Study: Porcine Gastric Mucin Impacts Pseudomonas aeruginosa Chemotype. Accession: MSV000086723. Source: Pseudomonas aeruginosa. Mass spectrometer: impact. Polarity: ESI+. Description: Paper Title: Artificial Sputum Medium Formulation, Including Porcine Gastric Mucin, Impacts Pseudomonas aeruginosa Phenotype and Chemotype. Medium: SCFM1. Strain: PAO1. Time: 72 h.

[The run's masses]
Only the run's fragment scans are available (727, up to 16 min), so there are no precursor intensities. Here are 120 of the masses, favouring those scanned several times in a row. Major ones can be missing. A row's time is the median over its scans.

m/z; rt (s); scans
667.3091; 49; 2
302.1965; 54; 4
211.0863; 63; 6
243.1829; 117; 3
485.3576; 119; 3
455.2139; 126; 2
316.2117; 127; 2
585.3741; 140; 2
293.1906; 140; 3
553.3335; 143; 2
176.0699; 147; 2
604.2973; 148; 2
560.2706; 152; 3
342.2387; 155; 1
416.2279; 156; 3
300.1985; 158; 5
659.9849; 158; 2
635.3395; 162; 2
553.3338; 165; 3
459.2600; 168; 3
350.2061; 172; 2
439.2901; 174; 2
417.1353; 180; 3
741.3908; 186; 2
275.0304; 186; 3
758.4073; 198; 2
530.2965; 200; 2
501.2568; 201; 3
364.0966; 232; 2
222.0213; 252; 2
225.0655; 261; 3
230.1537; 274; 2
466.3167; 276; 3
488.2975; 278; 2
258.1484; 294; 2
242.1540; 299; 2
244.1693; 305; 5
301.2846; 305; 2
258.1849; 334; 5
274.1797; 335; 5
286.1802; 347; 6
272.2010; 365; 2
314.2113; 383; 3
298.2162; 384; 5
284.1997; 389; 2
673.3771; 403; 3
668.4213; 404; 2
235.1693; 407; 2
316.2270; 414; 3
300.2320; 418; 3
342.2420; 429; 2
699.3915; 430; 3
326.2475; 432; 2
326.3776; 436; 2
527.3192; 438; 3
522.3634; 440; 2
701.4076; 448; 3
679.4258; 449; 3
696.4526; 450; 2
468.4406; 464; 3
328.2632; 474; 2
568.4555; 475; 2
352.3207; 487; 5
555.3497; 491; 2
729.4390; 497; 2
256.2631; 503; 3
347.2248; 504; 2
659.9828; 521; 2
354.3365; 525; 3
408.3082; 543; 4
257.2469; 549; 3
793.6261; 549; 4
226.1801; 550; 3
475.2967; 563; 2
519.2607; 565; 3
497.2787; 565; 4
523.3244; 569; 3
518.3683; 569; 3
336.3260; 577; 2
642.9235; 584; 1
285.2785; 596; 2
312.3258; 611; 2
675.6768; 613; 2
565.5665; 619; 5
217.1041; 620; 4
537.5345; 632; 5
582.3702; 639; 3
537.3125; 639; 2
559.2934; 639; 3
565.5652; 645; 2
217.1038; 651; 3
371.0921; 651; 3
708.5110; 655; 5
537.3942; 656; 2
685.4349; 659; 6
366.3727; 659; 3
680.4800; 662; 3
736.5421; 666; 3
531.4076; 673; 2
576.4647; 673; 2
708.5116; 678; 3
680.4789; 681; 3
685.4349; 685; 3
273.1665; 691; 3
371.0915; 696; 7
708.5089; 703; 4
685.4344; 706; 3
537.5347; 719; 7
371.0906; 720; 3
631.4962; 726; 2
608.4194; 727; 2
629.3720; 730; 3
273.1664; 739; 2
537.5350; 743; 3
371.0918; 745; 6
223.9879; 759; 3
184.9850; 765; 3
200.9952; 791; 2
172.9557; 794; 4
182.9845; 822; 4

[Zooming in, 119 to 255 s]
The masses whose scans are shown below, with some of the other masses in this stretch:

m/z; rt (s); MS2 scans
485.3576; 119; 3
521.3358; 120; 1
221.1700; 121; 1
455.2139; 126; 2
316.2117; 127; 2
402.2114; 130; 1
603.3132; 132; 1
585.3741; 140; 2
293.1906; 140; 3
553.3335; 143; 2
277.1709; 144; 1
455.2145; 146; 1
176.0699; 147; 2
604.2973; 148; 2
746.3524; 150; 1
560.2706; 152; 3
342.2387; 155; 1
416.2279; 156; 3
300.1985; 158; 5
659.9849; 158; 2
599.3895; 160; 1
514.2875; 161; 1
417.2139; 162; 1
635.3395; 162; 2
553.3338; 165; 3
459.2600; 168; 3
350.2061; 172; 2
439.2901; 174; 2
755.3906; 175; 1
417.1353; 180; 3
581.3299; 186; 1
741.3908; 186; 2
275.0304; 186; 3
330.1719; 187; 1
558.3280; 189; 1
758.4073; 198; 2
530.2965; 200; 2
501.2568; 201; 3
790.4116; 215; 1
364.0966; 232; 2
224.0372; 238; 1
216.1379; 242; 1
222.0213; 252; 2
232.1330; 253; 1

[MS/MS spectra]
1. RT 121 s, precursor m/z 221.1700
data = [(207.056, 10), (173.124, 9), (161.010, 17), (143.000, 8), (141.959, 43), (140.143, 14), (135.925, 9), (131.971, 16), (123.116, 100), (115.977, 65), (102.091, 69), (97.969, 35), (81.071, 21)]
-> Fragments with one fitting formula: 102.091 C5H12NO+.

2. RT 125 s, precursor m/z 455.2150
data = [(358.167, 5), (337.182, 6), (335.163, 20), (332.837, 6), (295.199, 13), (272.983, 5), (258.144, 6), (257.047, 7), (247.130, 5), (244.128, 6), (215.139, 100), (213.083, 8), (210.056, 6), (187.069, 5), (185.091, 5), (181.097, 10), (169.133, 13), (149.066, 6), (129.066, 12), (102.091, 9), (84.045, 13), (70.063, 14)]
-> Likely formula C20H30N4O8 ([M+H]+, ion C20H31N4O8+). This scan alone may not settle the call. (p = 0.84).
Ranked candidates for C20H30N4O8 [M+H]+: CC(C)C(NC(=O)C1CCCN1C(=O)C(CCC(=O)O)NC(=O)C1CCC(=O)N1)C(=O)O (in silico), p=0.18 | something else, p=0.82
Peak assignments: m/z 102.091 C5H12NO+ | m/z 129.066 C5H9N2O2+ | m/z 169.133 C9H17N2O+ | m/z 181.097 C9H13N2O2+ | m/z 185.091 C8H13N2O3+ | m/z 215.139 C10H19N2O3+ | m/z 244.128 C10H18N3O4+ | m/z 258.144 C11H20N3O4+ | m/z 295.199 C16H27N2O3+

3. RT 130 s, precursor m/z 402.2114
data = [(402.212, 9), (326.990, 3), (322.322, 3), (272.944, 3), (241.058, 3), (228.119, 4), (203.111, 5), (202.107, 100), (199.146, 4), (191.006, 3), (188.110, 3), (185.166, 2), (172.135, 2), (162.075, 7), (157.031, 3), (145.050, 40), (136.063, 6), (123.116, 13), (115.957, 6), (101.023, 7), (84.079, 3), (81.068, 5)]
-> Likely formula C19H31NO8 ([M+H]+, ion C19H32NO8+). (p = 0.95).
Ranked candidates for C19H31NO8 [M+H]+: CC1(C)CC(OC(=O)CCC(=O)O)CC(C)(C)N1CCOC(=O)CCC(=O)O (in silico), p=0.22 | something else, p=0.78
Peak assignments: m/z 101.023 C4H5O3+ | m/z 123.116 C9H15+ | m/z 145.050 C6H9O4+ | m/z 162.075 C6H12NO4+ | m/z 202.107 C9H16NO4+ | m/z 402.212 precursor

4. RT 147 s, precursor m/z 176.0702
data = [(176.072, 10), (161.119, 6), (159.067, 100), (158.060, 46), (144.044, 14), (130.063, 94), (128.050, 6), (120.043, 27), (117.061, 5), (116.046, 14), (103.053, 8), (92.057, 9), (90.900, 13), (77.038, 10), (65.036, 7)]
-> Likely formula C10H9NO2 ([M+H]+, ion C10H10NO2+). (p = 0.95).
Ranked candidates for C10H9NO2 [M+H]+: 1-hydroxy-2-methylquinolin-4-one, Cc1cc(=O)c2ccccc2n1O, p=0.46 | something else, p=0.54
Peak assignments: m/z 77.038 C6H5+ (loss of C4H5NO2) | m/z 120.043 C7H6NO+ (loss of C3H4O) | m/z 128.050 C9H6N+ (loss of CH4O2) | m/z 144.044 C9H6NO+ (loss of CH4O) | m/z 158.060 C10H8NO+ (loss of H2O) | m/z 159.067 C10H9NO+•

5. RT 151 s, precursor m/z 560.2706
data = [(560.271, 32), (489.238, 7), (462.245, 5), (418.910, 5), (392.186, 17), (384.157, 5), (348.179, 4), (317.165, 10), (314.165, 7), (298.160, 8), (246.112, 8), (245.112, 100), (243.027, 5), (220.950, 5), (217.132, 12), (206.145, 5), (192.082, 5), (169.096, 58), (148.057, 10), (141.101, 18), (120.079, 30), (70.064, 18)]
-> Likely CC(N)C(=O)N1CCCC1C(=O)NC(Cc1ccccc1)C(=O)N1CCCC1C(=O)NC(CCC(=O)O)C(=O)O or a close isomer (C27H37N5O8, [M+H]+). (p = 0.74).
Peak assignments: m/z 70.064 C4H8N+ | m/z 120.079 C8H10N+ | m/z 141.101 C7H13N2O+ | m/z 169.096 C8H13N2O2+ | m/z 217.132 C13H17N2O+ | m/z 243.027 C13H7O5+ | m/z 245.112 C10H17N2O5+ | m/z 246.112 C14H16NO3+ | m/z 314.165 C9H24N5O7+ | m/z 384.157 C25H22NO3+ | m/z 392.186 C24H26NO4+ | m/z 560.271 precursor

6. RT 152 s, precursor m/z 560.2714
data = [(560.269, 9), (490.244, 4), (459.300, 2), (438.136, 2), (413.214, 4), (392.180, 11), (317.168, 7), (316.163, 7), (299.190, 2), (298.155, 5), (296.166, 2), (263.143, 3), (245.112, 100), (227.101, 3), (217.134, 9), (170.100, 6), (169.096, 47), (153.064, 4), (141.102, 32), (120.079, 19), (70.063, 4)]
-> Likely CC(N)C(=O)N1CCCC1C(=O)NC(Cc1ccccc1)C(=O)N1CCCC1C(=O)NC(CCC(=O)O)C(=O)O or a close isomer (C27H37N5O8, [M+H]+). (p = 0.75).
Peak assignments: m/z 120.079 C8H10N+ | m/z 141.102 C7H13N2O+ | m/z 169.096 C8H13N2O2+ | m/z 245.112 C10H17N2O5+ | m/z 298.155 C17H20N3O2+ | m/z 316.163 C17H22N3O3+ | m/z 317.168 C14H25N2O6+ | m/z 392.180 C19H26N3O6+ | m/z 560.269 precursor

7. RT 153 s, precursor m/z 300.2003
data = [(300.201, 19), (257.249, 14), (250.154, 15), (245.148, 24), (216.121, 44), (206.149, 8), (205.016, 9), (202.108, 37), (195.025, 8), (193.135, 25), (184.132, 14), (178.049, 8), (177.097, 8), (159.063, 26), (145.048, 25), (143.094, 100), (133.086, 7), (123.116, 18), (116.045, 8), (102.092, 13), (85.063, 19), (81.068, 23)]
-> Fragments with one fitting formula: 102.092 C5H12NO+.

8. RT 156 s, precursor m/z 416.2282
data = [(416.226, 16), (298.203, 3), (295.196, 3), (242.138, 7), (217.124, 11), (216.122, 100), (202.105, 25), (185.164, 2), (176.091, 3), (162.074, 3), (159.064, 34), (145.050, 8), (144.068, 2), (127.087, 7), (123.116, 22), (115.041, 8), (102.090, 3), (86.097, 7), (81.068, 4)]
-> Likely formula C20H33NO8 ([M+H]+, ion C20H34NO8+). (p = 0.96).
Ranked candidates for C20H33NO8 [M+H]+: COC(=O)CCC(=O)OCCN1C(C)(C)CC(OC(=O)CCC(=O)O)CC1(C)C (in silico), p=0.17 | something else, p=0.83
Peak assignments: m/z 81.068 C6H9+ | m/z 123.116 C9H15+ | m/z 145.050 C6H9O4+ | m/z 159.064 C7H11O4+ | m/z 202.105 C9H16NO4+ | m/z 216.122 C10H18NO4+ | m/z 242.138 C12H20NO4+ | m/z 416.226 precursor

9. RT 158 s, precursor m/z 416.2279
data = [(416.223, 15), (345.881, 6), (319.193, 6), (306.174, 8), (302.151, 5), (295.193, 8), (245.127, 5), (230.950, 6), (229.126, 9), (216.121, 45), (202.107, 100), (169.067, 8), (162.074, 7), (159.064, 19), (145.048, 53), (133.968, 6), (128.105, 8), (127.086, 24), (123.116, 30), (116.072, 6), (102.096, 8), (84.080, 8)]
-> Likely formula C20H33NO8 ([M+H]+, ion C20H34NO8+). (p = 0.88).
Ranked candidates for C20H33NO8 [M+H]+: COC(=O)CCC(=O)OC1CC(C)(C)N(CCOC(=O)CCC(=O)O)C(C)(C)C1 (in silico), p=0.21 | something else, p=0.79
Peak assignments: m/z 84.080 C5H10N+ | m/z 123.116 C9H15+ | m/z 145.048 C6H9O4+ | m/z 159.064 C7H11O4+ | m/z 162.074 C6H12NO4+ | m/z 202.107 C9H16NO4+ | m/z 216.121 C10H18NO4+ | m/z 416.223 precursor

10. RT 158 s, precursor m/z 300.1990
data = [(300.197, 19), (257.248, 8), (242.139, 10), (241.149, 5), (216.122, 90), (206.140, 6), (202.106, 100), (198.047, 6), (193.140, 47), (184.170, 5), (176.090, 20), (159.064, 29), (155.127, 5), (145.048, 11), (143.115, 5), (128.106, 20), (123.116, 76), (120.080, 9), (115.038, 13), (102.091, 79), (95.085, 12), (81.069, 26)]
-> Reads as magnesium adduct ion (MgC12H31NO4Na+). (p = 0.56)

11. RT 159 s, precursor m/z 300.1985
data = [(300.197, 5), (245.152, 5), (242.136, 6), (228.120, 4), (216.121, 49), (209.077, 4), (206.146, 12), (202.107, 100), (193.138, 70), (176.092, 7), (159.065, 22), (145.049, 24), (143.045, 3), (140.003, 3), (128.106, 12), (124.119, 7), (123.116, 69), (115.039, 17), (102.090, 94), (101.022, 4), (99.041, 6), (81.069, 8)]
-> Fragments with one fitting formula: 123.116 C9H15+, 81.069 C6H9+.

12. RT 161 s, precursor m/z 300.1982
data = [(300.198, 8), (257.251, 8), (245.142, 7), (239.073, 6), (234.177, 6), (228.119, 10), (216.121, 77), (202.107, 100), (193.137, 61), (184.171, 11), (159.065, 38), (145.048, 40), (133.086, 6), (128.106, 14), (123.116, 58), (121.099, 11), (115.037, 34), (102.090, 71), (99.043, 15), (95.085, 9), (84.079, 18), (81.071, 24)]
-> Reads as magnesium adduct ion (MgC12H31NO4Na+). (p = 0.56)

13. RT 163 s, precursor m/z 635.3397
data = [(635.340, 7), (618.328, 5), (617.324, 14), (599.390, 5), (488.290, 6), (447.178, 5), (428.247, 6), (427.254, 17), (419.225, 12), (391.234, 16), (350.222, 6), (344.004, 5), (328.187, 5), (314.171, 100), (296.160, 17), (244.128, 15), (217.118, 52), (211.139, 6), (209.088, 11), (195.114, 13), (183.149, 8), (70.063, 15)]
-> Likely formula C30H46N6O9 ([M+H]+, ion C30H47N6O9+). This scan alone may not settle the call. (p = 0.87).
Ranked candidates for C30H46N6O9 [M+H]+: CC(C)CC(NC(=O)C1CCCN1C(=O)C1CCC(=O)N1)C(=O)N1CCCC1C(=O)N1CCCC1C(=O)NC(C(=O)O)C(C)O (in silico), p=0.11 | something else, p=0.89
Peak assignments: m/z 183.149 C10H19N2O+ | m/z 209.088 C5H13N4O5+ | m/z 211.139 C6H19N4O4+ | m/z 244.128 C10H18N3O4+ | m/z 296.160 C14H22N3O4+ | m/z 314.171 C14H24N3O5+ | m/z 427.254 C20H35N4O6+ | m/z 428.247 C19H34N5O6+ | m/z 617.324 C30H45N6O8+ (loss of H2O) | m/z 635.340 precursor

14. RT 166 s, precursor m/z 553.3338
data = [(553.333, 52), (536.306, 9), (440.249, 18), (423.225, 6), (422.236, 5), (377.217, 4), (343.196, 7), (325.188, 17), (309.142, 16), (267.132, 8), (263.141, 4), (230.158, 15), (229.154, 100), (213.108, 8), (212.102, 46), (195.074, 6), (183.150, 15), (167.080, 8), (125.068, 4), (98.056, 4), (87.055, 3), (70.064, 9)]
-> Likely formula C26H44N6O7 ([M+H]+, ion C26H45N6O7+). (p = 0.96).
Peak assignments: m/z 70.064 C4H8N+ | m/z 167.080 C8H11N2O2+ | m/z 183.150 C10H19N2O+ | m/z 212.102 C9H14N3O3+ | m/z 229.154 C11H21N2O3+ | m/z 267.132 C13H19N2O4+ | m/z 309.142 C15H21N2O5+ | m/z 325.188 C17H27NO5+• | m/z 343.196 C15H27N4O5+ | m/z 422.236 C20H32N5O5+ | m/z 440.249 C20H34N5O6+ | m/z 536.306 C26H42N5O7+ (loss of NH3) | m/z 553.333 precursor

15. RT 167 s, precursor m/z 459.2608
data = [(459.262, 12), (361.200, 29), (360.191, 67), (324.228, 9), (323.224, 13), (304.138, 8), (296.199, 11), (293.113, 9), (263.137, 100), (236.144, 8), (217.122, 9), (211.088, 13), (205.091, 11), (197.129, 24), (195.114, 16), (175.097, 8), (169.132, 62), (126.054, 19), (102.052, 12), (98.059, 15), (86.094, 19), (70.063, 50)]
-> Tentative composition C24H35N4O5+. (p = 0.69).
Ranked candidates for C24H34N4O5 [M+H]+: CC(C)C(N)C(=O)N1CCCC1C(=O)N1CCCC1C(=O)NC(Cc1ccccc1)C(=O)O (in silico), p=0.11 | CC(C)C(NC(=O)C1CCCN1)C(=O)N1CCCC1C(=O)NC(Cc1ccccc1)C(=O)O (in silico), p=0.04 | something else, p=0.85
Peak assignments: m/z 98.059 C5H8NO+ | m/z 126.054 C6H8NO2+ | m/z 169.132 C9H17N2O+ | m/z 175.097 C9H11N4+ | m/z 217.122 C14H17O2+ | m/z 236.144 C17H18N+ | m/z 263.137 C14H19N2O3+ | m/z 293.113 C14H17N2O5+ | m/z 296.199 C20H26NO+ | m/z 324.228 C17H30N3O3+ | m/z 360.191 C19H26N3O4+ (loss of C5H9NO) | m/z 459.262 precursor

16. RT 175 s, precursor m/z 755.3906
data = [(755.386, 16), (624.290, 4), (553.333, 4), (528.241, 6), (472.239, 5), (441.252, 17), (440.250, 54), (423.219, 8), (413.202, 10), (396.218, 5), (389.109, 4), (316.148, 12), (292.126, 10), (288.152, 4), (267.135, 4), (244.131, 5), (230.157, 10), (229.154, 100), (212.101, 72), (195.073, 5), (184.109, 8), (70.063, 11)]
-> Likely formula C33H54N8O12 ([M+H]+, ion C33H55N8O12+). (p = 0.83).
Peak assignments: m/z 212.101 C9H14N3O3+ | m/z 229.154 C11H21N2O3+ | m/z 244.131 C15H18NO2+ | m/z 288.152 C7H22N5O7+ | m/z 316.148 C13H22N3O6+ | m/z 755.386 precursor

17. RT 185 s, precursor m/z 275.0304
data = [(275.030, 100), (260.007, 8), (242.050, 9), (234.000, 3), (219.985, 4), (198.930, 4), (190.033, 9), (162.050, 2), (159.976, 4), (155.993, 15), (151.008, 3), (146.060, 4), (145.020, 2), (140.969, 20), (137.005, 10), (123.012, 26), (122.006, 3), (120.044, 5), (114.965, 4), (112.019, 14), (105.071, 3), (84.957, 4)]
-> Likely formula C13H10N2OS2 ([M+H]+, ion C13H11N2OS2+). (p = 0.82).
Ranked candidates for C13H10N2OS2 [M+H]+: 2-[4-(2-methyl-1,3-thiazol-4-yl)-1,3-thiazol-2-yl]phenol, Cc1nc(-c2csc(-c3ccccc3O)n2)cs1, p=0.10 | 3-[(4-thiophen-2-yl-1,3-thiazol-2-yl)amino]phenol, Oc1cccc(Nc2nc(-c3cccs3)cs2)c1, p=0.08 | 4-[(4-thiophen-2-yl-1,3-thiazol-2-yl)amino]phenol, Oc1ccc(Nc2nc(-c3cccs3)cs2)cc1, p=0.08 | 3-[4-(2-methyl-1,3-thiazol-4-yl)-1,3-thiazol-2-yl]phenol, Cc1nc(-c2csc(-c3cccc(O)c3)n2)cs1, p=0.07 | something else, p=0.67
Peak assignments: m/z 120.044 C7H6NO+ | m/z 122.006 C6H4NS+ | m/z 137.005 C7H5OS+ | m/z 140.969 C5H3NS2+• | m/z 146.060 C9H8NO+ | m/z 151.008 C7H5NOS+• | m/z 155.993 C6H6NS2+ | m/z 159.976 C4H4N2OS2+• | m/z 242.050 C13H10N2OS+• | m/z 260.007 C12H8N2OS2+• | m/z 275.030 precursor

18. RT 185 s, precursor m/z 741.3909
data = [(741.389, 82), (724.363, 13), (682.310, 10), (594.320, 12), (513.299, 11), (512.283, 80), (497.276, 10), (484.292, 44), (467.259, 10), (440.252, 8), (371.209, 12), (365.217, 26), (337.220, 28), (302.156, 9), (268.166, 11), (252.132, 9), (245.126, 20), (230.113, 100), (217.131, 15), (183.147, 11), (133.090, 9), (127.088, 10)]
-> Tentatively CCC(C)C(NC(=O)C1CCCN1C(=O)CNC(=O)C1CCCN1C(=O)C(N)Cc1ccccc1)C(=O)N1CCCC1C(=O)NC(CC(N)=O)C(=O)O or a related isomer (C36H52N8O9, [M+H]+). This scan alone may not settle the call. (p = 0.55).
Peak assignments: m/z 252.132 C12H18N3O3+ | m/z 724.363 C36H50N7O9+ (loss of NH3) | m/z 741.389 precursor

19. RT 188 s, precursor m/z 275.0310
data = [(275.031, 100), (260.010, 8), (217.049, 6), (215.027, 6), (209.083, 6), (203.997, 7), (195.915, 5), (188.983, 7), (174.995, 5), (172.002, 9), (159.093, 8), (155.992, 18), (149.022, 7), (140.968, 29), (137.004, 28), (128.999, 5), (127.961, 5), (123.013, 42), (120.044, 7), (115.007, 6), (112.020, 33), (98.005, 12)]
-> Likely formula C13H10N2OS2 ([M+H]+, ion C13H11N2OS2+). This scan alone may not settle the call. (p = 0.76).
Ranked candidates for C13H10N2OS2 [M+H]+: 2-[4-(2-methyl-1,3-thiazol-4-yl)-1,3-thiazol-2-yl]phenol, Cc1nc(-c2csc(-c3ccccc3O)n2)cs1, p=0.06 | 4-[(4-thiophen-2-yl-1,3-thiazol-2-yl)amino]phenol, Oc1ccc(Nc2nc(-c3cccs3)cs2)cc1, p=0.05 | 3-[4-(2-methyl-1,3-thiazol-4-yl)-1,3-thiazol-2-yl]phenol, Cc1nc(-c2csc(-c3cccc(O)c3)n2)cs1, p=0.05 | 3-[(4-thiophen-2-yl-1,3-thiazol-2-yl)amino]phenol, Oc1cccc(Nc2nc(-c3cccs3)cs2)c1, p=0.05 | something else, p=0.79
Peak assignments: m/z 98.005 C4H4NS+ | m/z 112.020 C5H6NS+ | m/z 120.044 C7H6NO+ | m/z 123.013 C6H5NS+• | m/z 127.961 C4H2NS2+ | m/z 137.004 C7H5OS+ | m/z 140.968 C5H3NS2+• | m/z 155.992 C6H6NS2+ | m/z 215.027 C11H7N2OS+ (loss of C2H4S) | m/z 275.031 precursor

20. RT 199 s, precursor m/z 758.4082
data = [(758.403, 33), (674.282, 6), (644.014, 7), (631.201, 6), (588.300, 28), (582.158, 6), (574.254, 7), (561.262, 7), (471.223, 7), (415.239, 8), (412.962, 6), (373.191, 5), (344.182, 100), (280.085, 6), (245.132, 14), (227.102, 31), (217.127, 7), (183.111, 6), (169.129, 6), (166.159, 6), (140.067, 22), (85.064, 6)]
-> Likely formula C37H55N7O10 ([M+H]+, ion C37H56N7O10+). This scan alone may not settle the call. (p = 0.76).
Ranked candidates for C37H55N7O10 [M+H]+: CC(NC(=O)C(N)C(C)C)C(=O)N1CCCC1C(=O)NC(Cc1ccccc1)C(=O)N1CCCC1C(=O)NC(CCC(=O)O)C(=O)NC(C(=O)O)C(C)C (in silico), p=0.11 | something else, p=0.89
Peak assignments: m/z 85.064 C5H9O+ | m/z 166.159 C11H20N+ | m/z 245.132 C19H17+ | m/z 561.262 C26H37N6O8+ | m/z 758.403 precursor

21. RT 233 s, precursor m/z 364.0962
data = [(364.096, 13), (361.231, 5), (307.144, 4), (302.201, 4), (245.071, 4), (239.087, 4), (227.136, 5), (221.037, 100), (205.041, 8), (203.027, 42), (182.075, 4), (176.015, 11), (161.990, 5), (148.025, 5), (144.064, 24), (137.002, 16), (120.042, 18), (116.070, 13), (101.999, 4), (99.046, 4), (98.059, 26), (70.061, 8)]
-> Tentative composition C16H18N3O5S+. (p = 0.57).
Peak assignments: m/z 98.059 C5H8NO+ | m/z 116.070 C5H10NO2+ | m/z 144.064 C6H10NO3+ | m/z 176.015 C9H6NOS+ | m/z 203.027 C10H7N2OS+ | m/z 205.041 C10H9N2OS+ | m/z 221.037 C10H9N2O2S+ | m/z 364.096 precursor

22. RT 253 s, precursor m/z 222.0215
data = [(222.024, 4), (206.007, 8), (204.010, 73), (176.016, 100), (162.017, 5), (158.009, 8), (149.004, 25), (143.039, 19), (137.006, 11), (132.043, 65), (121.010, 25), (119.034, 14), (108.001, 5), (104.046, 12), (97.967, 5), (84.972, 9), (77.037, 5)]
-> [M+H]+ of C10H7NO3S. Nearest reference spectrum Aeruginoic acid, O=C(O)c1csc(-c2ccccc2O)n1; the fit is partial, so an isomer is as likely.
Peak assignments: m/z 132.043 C8H6NO+ (loss of C2H2O2S) | m/z 149.004 C8H5OS+ (loss of C2H3NO2) | m/z 176.016 C9H6NOS+ (loss of CH2O2) | m/z 204.010 C10H6NO2S+ (loss of H2O)

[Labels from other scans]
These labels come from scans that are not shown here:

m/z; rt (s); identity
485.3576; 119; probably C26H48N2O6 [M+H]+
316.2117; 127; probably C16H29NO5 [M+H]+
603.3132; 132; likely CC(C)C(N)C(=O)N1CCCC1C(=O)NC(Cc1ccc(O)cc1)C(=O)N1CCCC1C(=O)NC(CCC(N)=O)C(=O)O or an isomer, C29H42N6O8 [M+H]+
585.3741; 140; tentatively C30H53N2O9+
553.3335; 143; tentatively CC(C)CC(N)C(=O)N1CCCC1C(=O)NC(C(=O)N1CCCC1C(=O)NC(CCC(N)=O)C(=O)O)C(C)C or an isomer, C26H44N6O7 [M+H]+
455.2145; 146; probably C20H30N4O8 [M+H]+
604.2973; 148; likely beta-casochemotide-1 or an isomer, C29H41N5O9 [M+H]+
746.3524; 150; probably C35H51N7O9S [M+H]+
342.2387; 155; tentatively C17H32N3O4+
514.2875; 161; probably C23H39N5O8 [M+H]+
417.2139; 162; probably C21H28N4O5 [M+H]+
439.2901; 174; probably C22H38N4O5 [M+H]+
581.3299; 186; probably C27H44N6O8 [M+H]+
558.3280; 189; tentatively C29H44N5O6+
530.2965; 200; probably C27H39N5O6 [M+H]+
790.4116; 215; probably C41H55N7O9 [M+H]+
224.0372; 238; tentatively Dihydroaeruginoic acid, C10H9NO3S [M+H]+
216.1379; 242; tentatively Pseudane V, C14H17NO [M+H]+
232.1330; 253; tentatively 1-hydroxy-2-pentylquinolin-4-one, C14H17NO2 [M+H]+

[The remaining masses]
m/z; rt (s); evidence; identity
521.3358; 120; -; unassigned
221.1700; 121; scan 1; unassigned
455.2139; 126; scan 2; probably C20H30N4O8 [M+H]+
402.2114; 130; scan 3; probably C19H31NO8 [M+H]+
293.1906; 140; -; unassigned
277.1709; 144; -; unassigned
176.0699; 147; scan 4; probably C10H9NO2 [M+H]+
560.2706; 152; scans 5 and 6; likely CC(N)C(=O)N1CCCC1C(=O)NC(Cc1ccccc1)C(=O)N1CCCC1C(=O)NC(CCC(=O)O)C(=O)O or an isomer, C27H37N5O8 [M+H]+
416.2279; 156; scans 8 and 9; probably C20H33NO8 [M+H]+
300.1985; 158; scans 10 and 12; probably a magnesium adduct ion
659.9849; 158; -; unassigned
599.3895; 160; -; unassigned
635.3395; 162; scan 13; probably C30H46N6O9 [M+H]+
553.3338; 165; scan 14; probably C26H44N6O7 [M+H]+
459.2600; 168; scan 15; tentatively C24H35N4O5+
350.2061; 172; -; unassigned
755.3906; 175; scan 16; probably C33H54N8O12 [M+H]+
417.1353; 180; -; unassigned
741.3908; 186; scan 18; tentatively CCC(C)C(NC(=O)C1CCCN1C(=O)CNC(=O)C1CCCN1C(=O)C(N)Cc1ccccc1)C(=O)N1CCCC1C(=O)NC(CC(N)=O)C(=O)O or an isomer, C36H52N8O9 [M+H]+
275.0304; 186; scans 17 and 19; probably C13H10N2OS2 [M+H]+
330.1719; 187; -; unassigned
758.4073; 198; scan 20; probably C37H55N7O10 [M+H]+
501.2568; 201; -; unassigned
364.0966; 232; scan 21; tentatively C16H18N3O5S+
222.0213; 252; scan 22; tentatively Aeruginoic acid or an isomer, C10H7NO3S [M+H]+